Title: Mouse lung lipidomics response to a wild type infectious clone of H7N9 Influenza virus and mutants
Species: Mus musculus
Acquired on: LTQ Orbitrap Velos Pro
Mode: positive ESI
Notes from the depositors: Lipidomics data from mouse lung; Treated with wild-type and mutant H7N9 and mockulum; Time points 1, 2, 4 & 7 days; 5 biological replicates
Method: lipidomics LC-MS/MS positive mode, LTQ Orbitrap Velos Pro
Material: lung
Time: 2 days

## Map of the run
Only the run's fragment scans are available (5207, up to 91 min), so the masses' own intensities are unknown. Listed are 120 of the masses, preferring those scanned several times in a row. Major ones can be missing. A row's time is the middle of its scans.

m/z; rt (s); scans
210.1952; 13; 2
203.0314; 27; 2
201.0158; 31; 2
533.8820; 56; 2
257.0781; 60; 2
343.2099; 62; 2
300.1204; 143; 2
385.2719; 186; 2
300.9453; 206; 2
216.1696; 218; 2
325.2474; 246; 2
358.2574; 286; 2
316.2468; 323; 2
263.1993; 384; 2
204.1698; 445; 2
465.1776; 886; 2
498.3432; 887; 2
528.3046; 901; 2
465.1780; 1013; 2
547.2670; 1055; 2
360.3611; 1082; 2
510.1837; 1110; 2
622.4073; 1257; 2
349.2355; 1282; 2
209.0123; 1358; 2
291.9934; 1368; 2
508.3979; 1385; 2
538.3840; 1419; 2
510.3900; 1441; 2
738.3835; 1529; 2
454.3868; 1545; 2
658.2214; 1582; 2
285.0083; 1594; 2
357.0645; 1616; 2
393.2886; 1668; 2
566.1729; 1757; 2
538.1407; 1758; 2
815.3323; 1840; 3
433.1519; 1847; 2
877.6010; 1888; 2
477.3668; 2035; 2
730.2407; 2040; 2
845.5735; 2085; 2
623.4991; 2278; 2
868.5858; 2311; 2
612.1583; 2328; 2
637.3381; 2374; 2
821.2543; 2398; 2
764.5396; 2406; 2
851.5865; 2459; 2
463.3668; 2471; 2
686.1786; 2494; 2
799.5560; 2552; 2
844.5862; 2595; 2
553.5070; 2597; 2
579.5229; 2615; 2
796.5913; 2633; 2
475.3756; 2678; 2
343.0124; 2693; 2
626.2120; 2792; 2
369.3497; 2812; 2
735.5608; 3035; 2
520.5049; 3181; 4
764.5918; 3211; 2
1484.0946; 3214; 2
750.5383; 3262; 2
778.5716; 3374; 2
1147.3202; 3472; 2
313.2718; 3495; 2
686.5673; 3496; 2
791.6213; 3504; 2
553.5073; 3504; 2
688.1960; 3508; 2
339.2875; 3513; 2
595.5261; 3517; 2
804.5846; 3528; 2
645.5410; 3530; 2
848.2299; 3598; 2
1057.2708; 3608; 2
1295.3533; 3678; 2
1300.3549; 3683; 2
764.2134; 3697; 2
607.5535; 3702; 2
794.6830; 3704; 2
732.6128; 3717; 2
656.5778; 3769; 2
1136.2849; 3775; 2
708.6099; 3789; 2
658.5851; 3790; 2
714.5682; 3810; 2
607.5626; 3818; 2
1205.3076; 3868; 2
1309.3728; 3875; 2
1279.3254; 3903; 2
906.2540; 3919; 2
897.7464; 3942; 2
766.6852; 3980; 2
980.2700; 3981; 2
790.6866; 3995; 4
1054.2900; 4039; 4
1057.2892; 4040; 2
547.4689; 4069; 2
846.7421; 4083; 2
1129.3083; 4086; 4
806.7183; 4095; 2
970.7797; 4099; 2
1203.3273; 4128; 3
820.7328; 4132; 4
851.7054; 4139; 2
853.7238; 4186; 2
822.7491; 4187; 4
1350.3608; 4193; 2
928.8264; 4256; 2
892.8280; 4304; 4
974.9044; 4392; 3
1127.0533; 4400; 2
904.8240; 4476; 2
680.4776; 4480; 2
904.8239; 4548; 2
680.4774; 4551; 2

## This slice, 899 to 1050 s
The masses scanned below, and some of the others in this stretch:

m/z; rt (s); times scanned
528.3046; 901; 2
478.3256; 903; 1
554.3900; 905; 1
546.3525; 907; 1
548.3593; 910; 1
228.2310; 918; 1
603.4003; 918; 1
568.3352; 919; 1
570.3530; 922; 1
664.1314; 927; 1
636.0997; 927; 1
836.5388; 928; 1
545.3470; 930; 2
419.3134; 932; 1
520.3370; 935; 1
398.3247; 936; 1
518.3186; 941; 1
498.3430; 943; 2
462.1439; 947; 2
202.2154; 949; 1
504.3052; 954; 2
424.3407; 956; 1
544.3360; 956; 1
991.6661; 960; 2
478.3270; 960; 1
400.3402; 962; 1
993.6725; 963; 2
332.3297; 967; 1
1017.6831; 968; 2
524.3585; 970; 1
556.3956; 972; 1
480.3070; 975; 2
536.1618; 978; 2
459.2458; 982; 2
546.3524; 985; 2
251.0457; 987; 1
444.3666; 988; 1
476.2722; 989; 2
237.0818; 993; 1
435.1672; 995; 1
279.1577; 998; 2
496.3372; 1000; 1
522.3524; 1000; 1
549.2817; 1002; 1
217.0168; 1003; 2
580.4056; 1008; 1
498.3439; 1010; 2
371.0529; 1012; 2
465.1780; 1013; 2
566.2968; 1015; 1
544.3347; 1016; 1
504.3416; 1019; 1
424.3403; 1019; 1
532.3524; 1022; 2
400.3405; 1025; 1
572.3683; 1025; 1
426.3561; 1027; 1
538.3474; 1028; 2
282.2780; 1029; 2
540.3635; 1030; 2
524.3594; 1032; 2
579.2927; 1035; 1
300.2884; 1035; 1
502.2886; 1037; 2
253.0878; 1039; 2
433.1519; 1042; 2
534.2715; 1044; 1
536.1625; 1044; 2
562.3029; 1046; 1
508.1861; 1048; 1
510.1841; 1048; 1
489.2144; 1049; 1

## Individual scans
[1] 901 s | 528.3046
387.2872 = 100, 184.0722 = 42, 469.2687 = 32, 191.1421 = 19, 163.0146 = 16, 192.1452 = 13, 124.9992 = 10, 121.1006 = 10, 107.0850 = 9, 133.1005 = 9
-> Composition C27H47NO7P+; not identified further. Estimated probability 1.00. Class: Glycerophospholipids.
Assigned peaks: m/z 469.2687 C25H42O6P+ loss of C2H5NO; m/z 387.2872 C25H39O3+; m/z 191.1421 C13H19O+; m/z 184.0722 C5H15NO4P+; m/z 163.0146 C5H8O4P+; m/z 133.1005 C10H13+; m/z 124.9992 C2H6O4P+; m/z 121.1006 C9H13+; m/z 107.0850 C8H11+

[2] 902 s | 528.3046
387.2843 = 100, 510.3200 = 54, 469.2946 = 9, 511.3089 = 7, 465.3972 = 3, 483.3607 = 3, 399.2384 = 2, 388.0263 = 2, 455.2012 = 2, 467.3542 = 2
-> Ion formula probably C27H47NO7P+.

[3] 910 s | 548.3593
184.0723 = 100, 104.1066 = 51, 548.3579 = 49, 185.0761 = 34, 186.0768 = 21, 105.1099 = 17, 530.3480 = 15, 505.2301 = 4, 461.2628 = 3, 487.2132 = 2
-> A weak lead: LPC 20:3, C28H52NO7P, [M+H]+. What was isolated is the M+2 isotope of that ion. Estimated probability 0.51.

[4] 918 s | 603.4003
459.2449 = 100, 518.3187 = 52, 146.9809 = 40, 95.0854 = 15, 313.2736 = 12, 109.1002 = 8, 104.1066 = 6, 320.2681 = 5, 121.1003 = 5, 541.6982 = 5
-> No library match. No confident formula. Small ions: 121.1003 C9H13+, 109.1002 C8H13+, 104.1066 C5H14NO+, 95.0854 C7H11+.

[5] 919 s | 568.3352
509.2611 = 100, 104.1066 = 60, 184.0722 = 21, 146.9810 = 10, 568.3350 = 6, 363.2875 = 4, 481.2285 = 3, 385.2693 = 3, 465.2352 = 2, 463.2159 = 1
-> Likely formula C28H52NO7P ([M+Na]+, ion C28H52NNaO7P+). Estimated probability 0.92. Class: Glycerophospholipids.
Assigned peaks: m/z 568.3350 precursor; m/z 509.2611 C25H43NaO7P+ loss of C3H9N; m/z 146.9810 C2H5NaO4P+; m/z 104.1066 C5H14NO+

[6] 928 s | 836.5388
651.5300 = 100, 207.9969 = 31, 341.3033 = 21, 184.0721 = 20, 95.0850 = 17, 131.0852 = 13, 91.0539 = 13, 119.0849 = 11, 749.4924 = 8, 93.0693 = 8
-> PS 40:6, C46H78NO10P, [M+H]+; phosphatidylserine by its class-specific fragments.
Assigned peaks: m/z 341.3033 C21H41O3+; m/z 131.0852 C10H11+; m/z 119.0849 C9H11+; m/z 95.0850 C7H11+; m/z 93.0693 C7H9+; m/z 91.0539 C7H7+

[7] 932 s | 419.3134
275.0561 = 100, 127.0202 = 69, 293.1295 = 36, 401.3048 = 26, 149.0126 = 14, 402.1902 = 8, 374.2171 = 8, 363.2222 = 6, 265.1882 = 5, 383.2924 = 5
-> Ion formula probably C26H43O4+. Much of the strong signal is not assigned to this ion.

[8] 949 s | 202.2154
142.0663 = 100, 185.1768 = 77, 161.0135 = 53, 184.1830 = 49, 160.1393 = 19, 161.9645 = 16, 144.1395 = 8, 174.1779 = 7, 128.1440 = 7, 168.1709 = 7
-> Ion formula probably C12H28NO+. Much of the strong signal is not assigned to this ion.

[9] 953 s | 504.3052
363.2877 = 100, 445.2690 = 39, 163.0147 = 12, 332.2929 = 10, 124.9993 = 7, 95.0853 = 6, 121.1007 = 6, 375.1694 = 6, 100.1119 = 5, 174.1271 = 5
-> LPE 20:3, C25H46NO7P, [M+H]+; lysophosphatidylethanolamine by its class-specific fragments.
Assigned peaks: m/z 445.2690 C23H42O6P+ loss of C2H5NO; m/z 363.2877 C23H39O3+; m/z 332.2929 C22H38NO+; m/z 174.1271 C12H16N+; m/z 163.0147 C5H8O4P+; m/z 121.1007 C9H13+; m/z 100.1119 C6H14N+; m/z 95.0853 C7H11+

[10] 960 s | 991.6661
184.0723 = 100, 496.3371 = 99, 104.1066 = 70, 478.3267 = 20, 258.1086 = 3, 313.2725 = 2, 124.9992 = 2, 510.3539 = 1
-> Composition C48H101N2O14P2+; not identified further. Estimated probability 0.99. Class: Glycerophospholipids.
Assigned peaks: m/z 496.3371 C24H51NO7P+; m/z 478.3267 C24H49NO6P+; m/z 184.0723 C5H15NO4P+; m/z 104.1066 C5H14NO+

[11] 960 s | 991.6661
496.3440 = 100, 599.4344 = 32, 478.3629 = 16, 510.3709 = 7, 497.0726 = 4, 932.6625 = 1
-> Composition C48H101N2O14P2+; not identified further. A better scan would help confirm this. Estimated probability 0.97.
Assigned peaks: m/z 478.3629 C25H53NO5P+

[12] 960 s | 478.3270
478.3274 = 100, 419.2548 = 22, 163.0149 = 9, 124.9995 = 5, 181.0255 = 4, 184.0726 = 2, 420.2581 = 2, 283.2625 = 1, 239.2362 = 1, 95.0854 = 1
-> Likely the lipid LPC O-16:2 (C24H48NO6P, [M+H]+). Estimated probability 0.74.
Assigned peaks: m/z 478.3274 precursor; m/z 419.2548 C21H40O6P+ loss of C3H9N; m/z 283.2625 C18H35O2+; m/z 239.2362 C16H31O+; m/z 184.0726 C5H15NO4P+; m/z 181.0255 C5H10O5P+; m/z 163.0149 C5H8O4P+; m/z 124.9995 C2H6O4P+

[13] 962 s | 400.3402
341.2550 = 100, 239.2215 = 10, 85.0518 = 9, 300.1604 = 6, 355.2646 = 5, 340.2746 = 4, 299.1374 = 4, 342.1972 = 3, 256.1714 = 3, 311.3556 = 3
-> Ion formula probably C23H46NO4+.

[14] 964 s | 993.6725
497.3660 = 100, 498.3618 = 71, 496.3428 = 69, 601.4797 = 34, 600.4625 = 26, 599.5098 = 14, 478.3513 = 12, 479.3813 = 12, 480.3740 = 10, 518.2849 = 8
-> Ion formula probably C48H101N2O14P2+. What was isolated is the M+2 isotope of that ion. Estimated probability 0.86.

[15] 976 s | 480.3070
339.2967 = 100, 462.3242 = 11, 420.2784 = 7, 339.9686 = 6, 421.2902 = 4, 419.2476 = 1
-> Ion formula probably C23H47NO7P+. A better scan would help confirm this.

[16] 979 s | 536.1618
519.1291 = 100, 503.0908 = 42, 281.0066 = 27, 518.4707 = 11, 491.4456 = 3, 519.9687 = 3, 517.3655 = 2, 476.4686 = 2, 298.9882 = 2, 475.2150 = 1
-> Likely siloxane background ion. A better scan would help confirm this. Estimated probability 0.93.

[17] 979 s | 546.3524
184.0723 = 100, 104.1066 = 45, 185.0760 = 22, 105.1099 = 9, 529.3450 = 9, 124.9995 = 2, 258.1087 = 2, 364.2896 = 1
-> Lipid: LPC 20:3 (C28H52NO7P, [M+H]+). Double-bond position and branching are not determined.
Assigned peaks: m/z 184.0723 C5H15NO4P+; m/z 104.1066 C5H14NO+

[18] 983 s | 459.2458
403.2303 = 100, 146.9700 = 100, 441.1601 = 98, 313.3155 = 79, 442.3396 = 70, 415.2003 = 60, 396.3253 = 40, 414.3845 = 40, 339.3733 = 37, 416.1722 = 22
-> Ion formula probably C21H41NaO7P+. A better scan would help confirm this. Much of the strong signal is not assigned to this ion.

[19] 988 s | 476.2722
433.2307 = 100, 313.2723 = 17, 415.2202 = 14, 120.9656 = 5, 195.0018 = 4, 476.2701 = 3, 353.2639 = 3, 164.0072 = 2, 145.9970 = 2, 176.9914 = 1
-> Likely formula C21H44NO7P ([M+Na]+, ion C21H44NNaO7P+). Estimated probability 1.00.
Assigned peaks: m/z 476.2701 precursor; m/z 433.2307 C19H39NaO7P+ loss of C2H5N; m/z 415.2202 C19H37NaO6P+ loss of C2H7NO; m/z 313.2723 C19H37O3+

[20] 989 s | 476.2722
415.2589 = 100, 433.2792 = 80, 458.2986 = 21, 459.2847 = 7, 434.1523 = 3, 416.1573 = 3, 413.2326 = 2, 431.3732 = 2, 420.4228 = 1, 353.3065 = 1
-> Composition C21H44NNaO7P+; not identified further. A better scan would help confirm this. Much of the strong signal is not assigned to this ion.

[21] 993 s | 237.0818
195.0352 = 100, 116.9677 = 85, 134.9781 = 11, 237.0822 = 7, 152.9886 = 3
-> Likely inorganic or metal-containing ion. Estimated probability 0.93.

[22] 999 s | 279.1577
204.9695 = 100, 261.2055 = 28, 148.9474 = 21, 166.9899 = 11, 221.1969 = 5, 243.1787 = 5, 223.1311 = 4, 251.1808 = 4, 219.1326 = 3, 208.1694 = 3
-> Composition C16H23O4+; not identified further. A better scan would help confirm this. Much of the strong signal is not assigned to this ion.

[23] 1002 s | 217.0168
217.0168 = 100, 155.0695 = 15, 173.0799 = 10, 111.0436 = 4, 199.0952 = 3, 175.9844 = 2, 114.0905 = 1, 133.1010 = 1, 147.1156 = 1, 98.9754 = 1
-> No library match. No confident formula.

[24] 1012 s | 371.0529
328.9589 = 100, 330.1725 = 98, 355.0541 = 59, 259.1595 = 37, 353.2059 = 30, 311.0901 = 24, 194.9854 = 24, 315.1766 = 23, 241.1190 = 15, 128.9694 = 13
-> Likely metal adduct ion. A better scan would help confirm this. Estimated probability 0.76.

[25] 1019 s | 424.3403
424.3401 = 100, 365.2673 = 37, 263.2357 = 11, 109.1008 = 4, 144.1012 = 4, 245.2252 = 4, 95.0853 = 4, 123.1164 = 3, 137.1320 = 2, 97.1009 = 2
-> Ion formula probably C25H46NO4+. Estimated probability 0.69. Class: Fatty Acyls.
Assigned peaks: m/z 424.3401 precursor; m/z 365.2673 C22H37O4+ loss of C3H9N; m/z 263.2357 C18H31O+; m/z 245.2252 C18H29+; m/z 144.1012 C7H14NO2+; m/z 137.1320 C10H17+; m/z 123.1164 C9H15+; m/z 109.1008 C8H13+; m/z 97.1009 C7H13+; m/z 95.0853 C7H11+

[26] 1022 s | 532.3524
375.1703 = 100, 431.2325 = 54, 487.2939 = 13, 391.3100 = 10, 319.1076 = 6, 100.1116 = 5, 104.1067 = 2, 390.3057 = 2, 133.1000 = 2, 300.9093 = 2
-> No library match. Ranked ion formulas (unconfirmed): C31H51NO4P+, score 0.90. Top candidate: [M+H]+ of C31H50NO4P. Assuming C31H51NO4P+: assigned ions: 487.2939 C29H44O4P+, 431.2325 C25H36O4P+, 375.1703 C21H28O4P+, 319.1076 C17H20O4P+, 100.1116 C6H14N+. Mass differences fit C2H7N to 487.2939.

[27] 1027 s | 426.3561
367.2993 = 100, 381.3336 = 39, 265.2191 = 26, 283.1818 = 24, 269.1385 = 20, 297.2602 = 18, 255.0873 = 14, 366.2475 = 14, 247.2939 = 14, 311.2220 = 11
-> Ion formula probably C25H48NO4+. A better scan would help confirm this. Much of the strong signal is not assigned to this ion.

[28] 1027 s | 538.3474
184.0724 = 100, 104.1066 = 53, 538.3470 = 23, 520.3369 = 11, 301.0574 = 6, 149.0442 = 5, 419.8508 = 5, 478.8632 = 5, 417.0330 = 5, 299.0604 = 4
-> Likely the lipid LPC 18:1;O (C26H52NO8P, [M+H]+). Estimated probability 0.88.
Assigned peaks: m/z 538.3470 precursor; m/z 520.3369 C26H51NO7P+ loss of H2O; m/z 184.0724 C5H15NO4P+; m/z 149.0442 C5H9O5+; m/z 104.1066 C5H14NO+

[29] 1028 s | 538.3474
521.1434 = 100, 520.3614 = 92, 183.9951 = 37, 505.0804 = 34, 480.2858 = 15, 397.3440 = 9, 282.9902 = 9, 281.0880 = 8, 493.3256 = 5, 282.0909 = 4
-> Composition C26H53NO8P+; not identified further. A better scan would help confirm this. Much of the strong signal is not assigned to this ion.

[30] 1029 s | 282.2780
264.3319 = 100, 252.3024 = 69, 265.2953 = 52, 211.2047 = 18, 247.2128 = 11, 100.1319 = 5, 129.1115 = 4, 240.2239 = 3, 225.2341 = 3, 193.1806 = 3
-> Ion formula probably C18H36NO+. Much of the strong signal is not assigned to this ion.

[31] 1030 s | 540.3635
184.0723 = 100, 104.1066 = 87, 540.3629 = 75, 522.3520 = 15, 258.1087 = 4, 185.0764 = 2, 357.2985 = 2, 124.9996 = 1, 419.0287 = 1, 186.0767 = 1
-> Likely formula C26H54NO8P ([M+H]+, ion C26H55NO8P+). Estimated probability 0.90. Class: Glycerophospholipids.
Assigned peaks: m/z 540.3629 precursor; m/z 522.3520 C26H53NO7P+ loss of H2O; m/z 258.1087 C8H21NO6P+; m/z 184.0723 C5H15NO4P+; m/z 104.1066 C5H14NO+

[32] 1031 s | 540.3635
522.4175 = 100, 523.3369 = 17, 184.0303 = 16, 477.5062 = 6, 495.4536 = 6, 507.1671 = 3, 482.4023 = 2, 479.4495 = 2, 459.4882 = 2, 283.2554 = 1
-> Composition C26H55NO8P+; not identified further. A better scan would help confirm this. Much of the strong signal is not assigned to this ion.

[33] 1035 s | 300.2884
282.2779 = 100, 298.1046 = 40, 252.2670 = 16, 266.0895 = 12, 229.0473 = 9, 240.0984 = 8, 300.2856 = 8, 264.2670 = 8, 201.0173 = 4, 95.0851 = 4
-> Likely formula C18H37NO2 ([M+H]+, ion C18H38NO2+). Estimated probability 0.84.
Assigned peaks: m/z 300.2856 precursor; m/z 282.2779 C18H36NO+ loss of H2O; m/z 264.2670 C18H34N+ loss of 2 H2O; m/z 252.2670 C17H34N+ loss of CH4O2

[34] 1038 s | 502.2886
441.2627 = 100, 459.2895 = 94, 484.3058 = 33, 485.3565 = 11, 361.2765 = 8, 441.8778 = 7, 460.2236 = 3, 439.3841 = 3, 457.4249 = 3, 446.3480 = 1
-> Composition C23H46NNaO7P+; not identified further. A better scan would help confirm this. Much of the strong signal is not assigned to this ion.

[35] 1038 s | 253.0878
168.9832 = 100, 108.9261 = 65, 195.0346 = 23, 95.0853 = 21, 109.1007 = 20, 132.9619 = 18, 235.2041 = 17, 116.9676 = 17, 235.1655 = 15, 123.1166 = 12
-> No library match. No confident formula. Small ions: 123.1166 C9H15+, 109.1007 C8H13+, 95.0853 C7H11+.

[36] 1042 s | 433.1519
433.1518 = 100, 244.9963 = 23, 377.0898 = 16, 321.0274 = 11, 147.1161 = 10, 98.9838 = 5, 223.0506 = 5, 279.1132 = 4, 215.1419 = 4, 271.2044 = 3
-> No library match. No confident formula. Mass differences fit C4H8 to 377.0898. Small ions: 147.1161 C11H15+.

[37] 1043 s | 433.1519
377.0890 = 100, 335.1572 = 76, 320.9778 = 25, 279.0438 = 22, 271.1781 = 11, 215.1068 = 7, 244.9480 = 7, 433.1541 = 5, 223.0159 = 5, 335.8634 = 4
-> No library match. Ranked ion formulas (unconfirmed): C20H25N4O5S+, score 0.23. Mass differences fit C4H8 to 377.0890.

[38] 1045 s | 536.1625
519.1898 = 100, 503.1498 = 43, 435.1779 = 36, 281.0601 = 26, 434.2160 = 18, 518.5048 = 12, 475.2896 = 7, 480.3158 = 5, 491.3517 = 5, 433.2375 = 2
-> Likely siloxane background ion. A better scan would help confirm this. Estimated probability 0.93.

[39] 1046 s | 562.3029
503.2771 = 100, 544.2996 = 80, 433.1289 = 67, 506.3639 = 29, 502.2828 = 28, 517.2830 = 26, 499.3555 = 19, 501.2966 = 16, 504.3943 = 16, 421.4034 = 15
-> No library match. No confident formula. Mass differences fit CH3NO to 517.2830, C2H4O2 to 502.2828.

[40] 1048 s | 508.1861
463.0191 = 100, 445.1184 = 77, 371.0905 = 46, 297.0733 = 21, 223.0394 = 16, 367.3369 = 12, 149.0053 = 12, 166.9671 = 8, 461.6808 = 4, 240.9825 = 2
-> Likely siloxane background ion. A better scan would help confirm this. Estimated probability 0.93.

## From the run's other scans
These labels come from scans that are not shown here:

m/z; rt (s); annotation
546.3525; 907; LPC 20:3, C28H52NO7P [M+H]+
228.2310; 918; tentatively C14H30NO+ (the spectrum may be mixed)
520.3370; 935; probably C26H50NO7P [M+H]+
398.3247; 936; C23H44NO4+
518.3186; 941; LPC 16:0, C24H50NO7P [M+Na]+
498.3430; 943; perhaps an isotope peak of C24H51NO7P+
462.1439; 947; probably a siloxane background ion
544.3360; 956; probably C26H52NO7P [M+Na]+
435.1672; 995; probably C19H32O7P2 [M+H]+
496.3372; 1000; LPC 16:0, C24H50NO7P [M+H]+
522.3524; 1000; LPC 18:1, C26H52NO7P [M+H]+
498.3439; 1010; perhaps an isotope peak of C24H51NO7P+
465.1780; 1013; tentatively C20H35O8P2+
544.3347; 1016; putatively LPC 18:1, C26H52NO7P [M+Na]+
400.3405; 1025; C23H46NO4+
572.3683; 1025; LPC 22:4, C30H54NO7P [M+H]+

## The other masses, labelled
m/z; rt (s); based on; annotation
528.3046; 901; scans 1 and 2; C27H47NO7P+
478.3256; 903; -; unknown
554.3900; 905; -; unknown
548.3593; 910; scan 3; perhaps an isotope peak of C28H53NO7P+
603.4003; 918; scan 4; unknown
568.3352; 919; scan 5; probably C28H52NO7P [M+Na]+
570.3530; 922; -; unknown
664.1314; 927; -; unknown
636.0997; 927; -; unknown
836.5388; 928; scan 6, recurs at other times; PS 40:6, C46H78NO10P [M+H]+ (perhaps background, or a peak's tail)
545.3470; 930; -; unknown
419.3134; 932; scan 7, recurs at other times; tentatively C26H43O4+ (the spectrum may be mixed) (perhaps background, or a peak's tail)
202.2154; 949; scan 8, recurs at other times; tentatively C12H28NO+ (the spectrum may be mixed) (perhaps background, or a peak's tail)
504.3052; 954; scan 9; LPE 20:3, C25H46NO7P [M+H]+
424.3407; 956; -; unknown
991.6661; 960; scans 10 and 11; C48H101N2O14P2+
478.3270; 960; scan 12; likely LPC O-16:2, C24H48NO6P [M+H]+
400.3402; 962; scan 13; tentatively C23H46NO4+
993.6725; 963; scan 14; perhaps an isotope peak of C48H101N2O14P2+
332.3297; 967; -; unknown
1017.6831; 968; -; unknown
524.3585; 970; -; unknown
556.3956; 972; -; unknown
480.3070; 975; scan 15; tentatively C23H47NO7P+
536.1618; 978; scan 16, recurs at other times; probably a siloxane background ion (perhaps background, or a peak's tail)
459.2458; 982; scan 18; tentatively C21H41NaO7P+ (the spectrum may be mixed)
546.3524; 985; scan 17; LPC 20:3, C28H52NO7P [M+H]+
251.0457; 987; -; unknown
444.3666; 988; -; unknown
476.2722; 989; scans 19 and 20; probably C21H44NO7P [M+Na]+
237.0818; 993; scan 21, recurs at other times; probably an inorganic or metal-containing ion (perhaps background, or a peak's tail)
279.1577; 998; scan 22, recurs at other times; probably C16H23O4+ (the spectrum may be mixed) (perhaps background, or a peak's tail)
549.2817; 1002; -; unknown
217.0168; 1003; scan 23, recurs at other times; unknown (perhaps background, or a peak's tail)
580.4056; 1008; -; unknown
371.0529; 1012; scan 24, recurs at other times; probably a metal adduct ion (perhaps background, or a peak's tail)
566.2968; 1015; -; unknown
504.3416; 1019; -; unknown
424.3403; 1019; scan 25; tentatively C25H46NO4+
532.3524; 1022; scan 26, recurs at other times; unknown (perhaps background, or a peak's tail)
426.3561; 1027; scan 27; tentatively C25H48NO4+ (the spectrum may be mixed)
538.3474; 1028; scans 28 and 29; likely LPC 18:1;O, C26H52NO8P [M+H]+
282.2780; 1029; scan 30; tentatively C18H36NO+ (the spectrum may be mixed)
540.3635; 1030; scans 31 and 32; probably C26H54NO8P [M+H]+
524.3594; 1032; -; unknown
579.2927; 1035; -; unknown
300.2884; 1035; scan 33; probably C18H37NO2 [M+H]+
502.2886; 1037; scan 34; probably C23H46NNaO7P+ (the spectrum may be mixed)
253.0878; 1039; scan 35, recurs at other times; unknown (perhaps background, or a peak's tail)
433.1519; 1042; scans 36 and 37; unknown
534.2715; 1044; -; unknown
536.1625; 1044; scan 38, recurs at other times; probably a siloxane background ion (perhaps background, or a peak's tail)
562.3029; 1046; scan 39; unknown
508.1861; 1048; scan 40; probably a siloxane background ion
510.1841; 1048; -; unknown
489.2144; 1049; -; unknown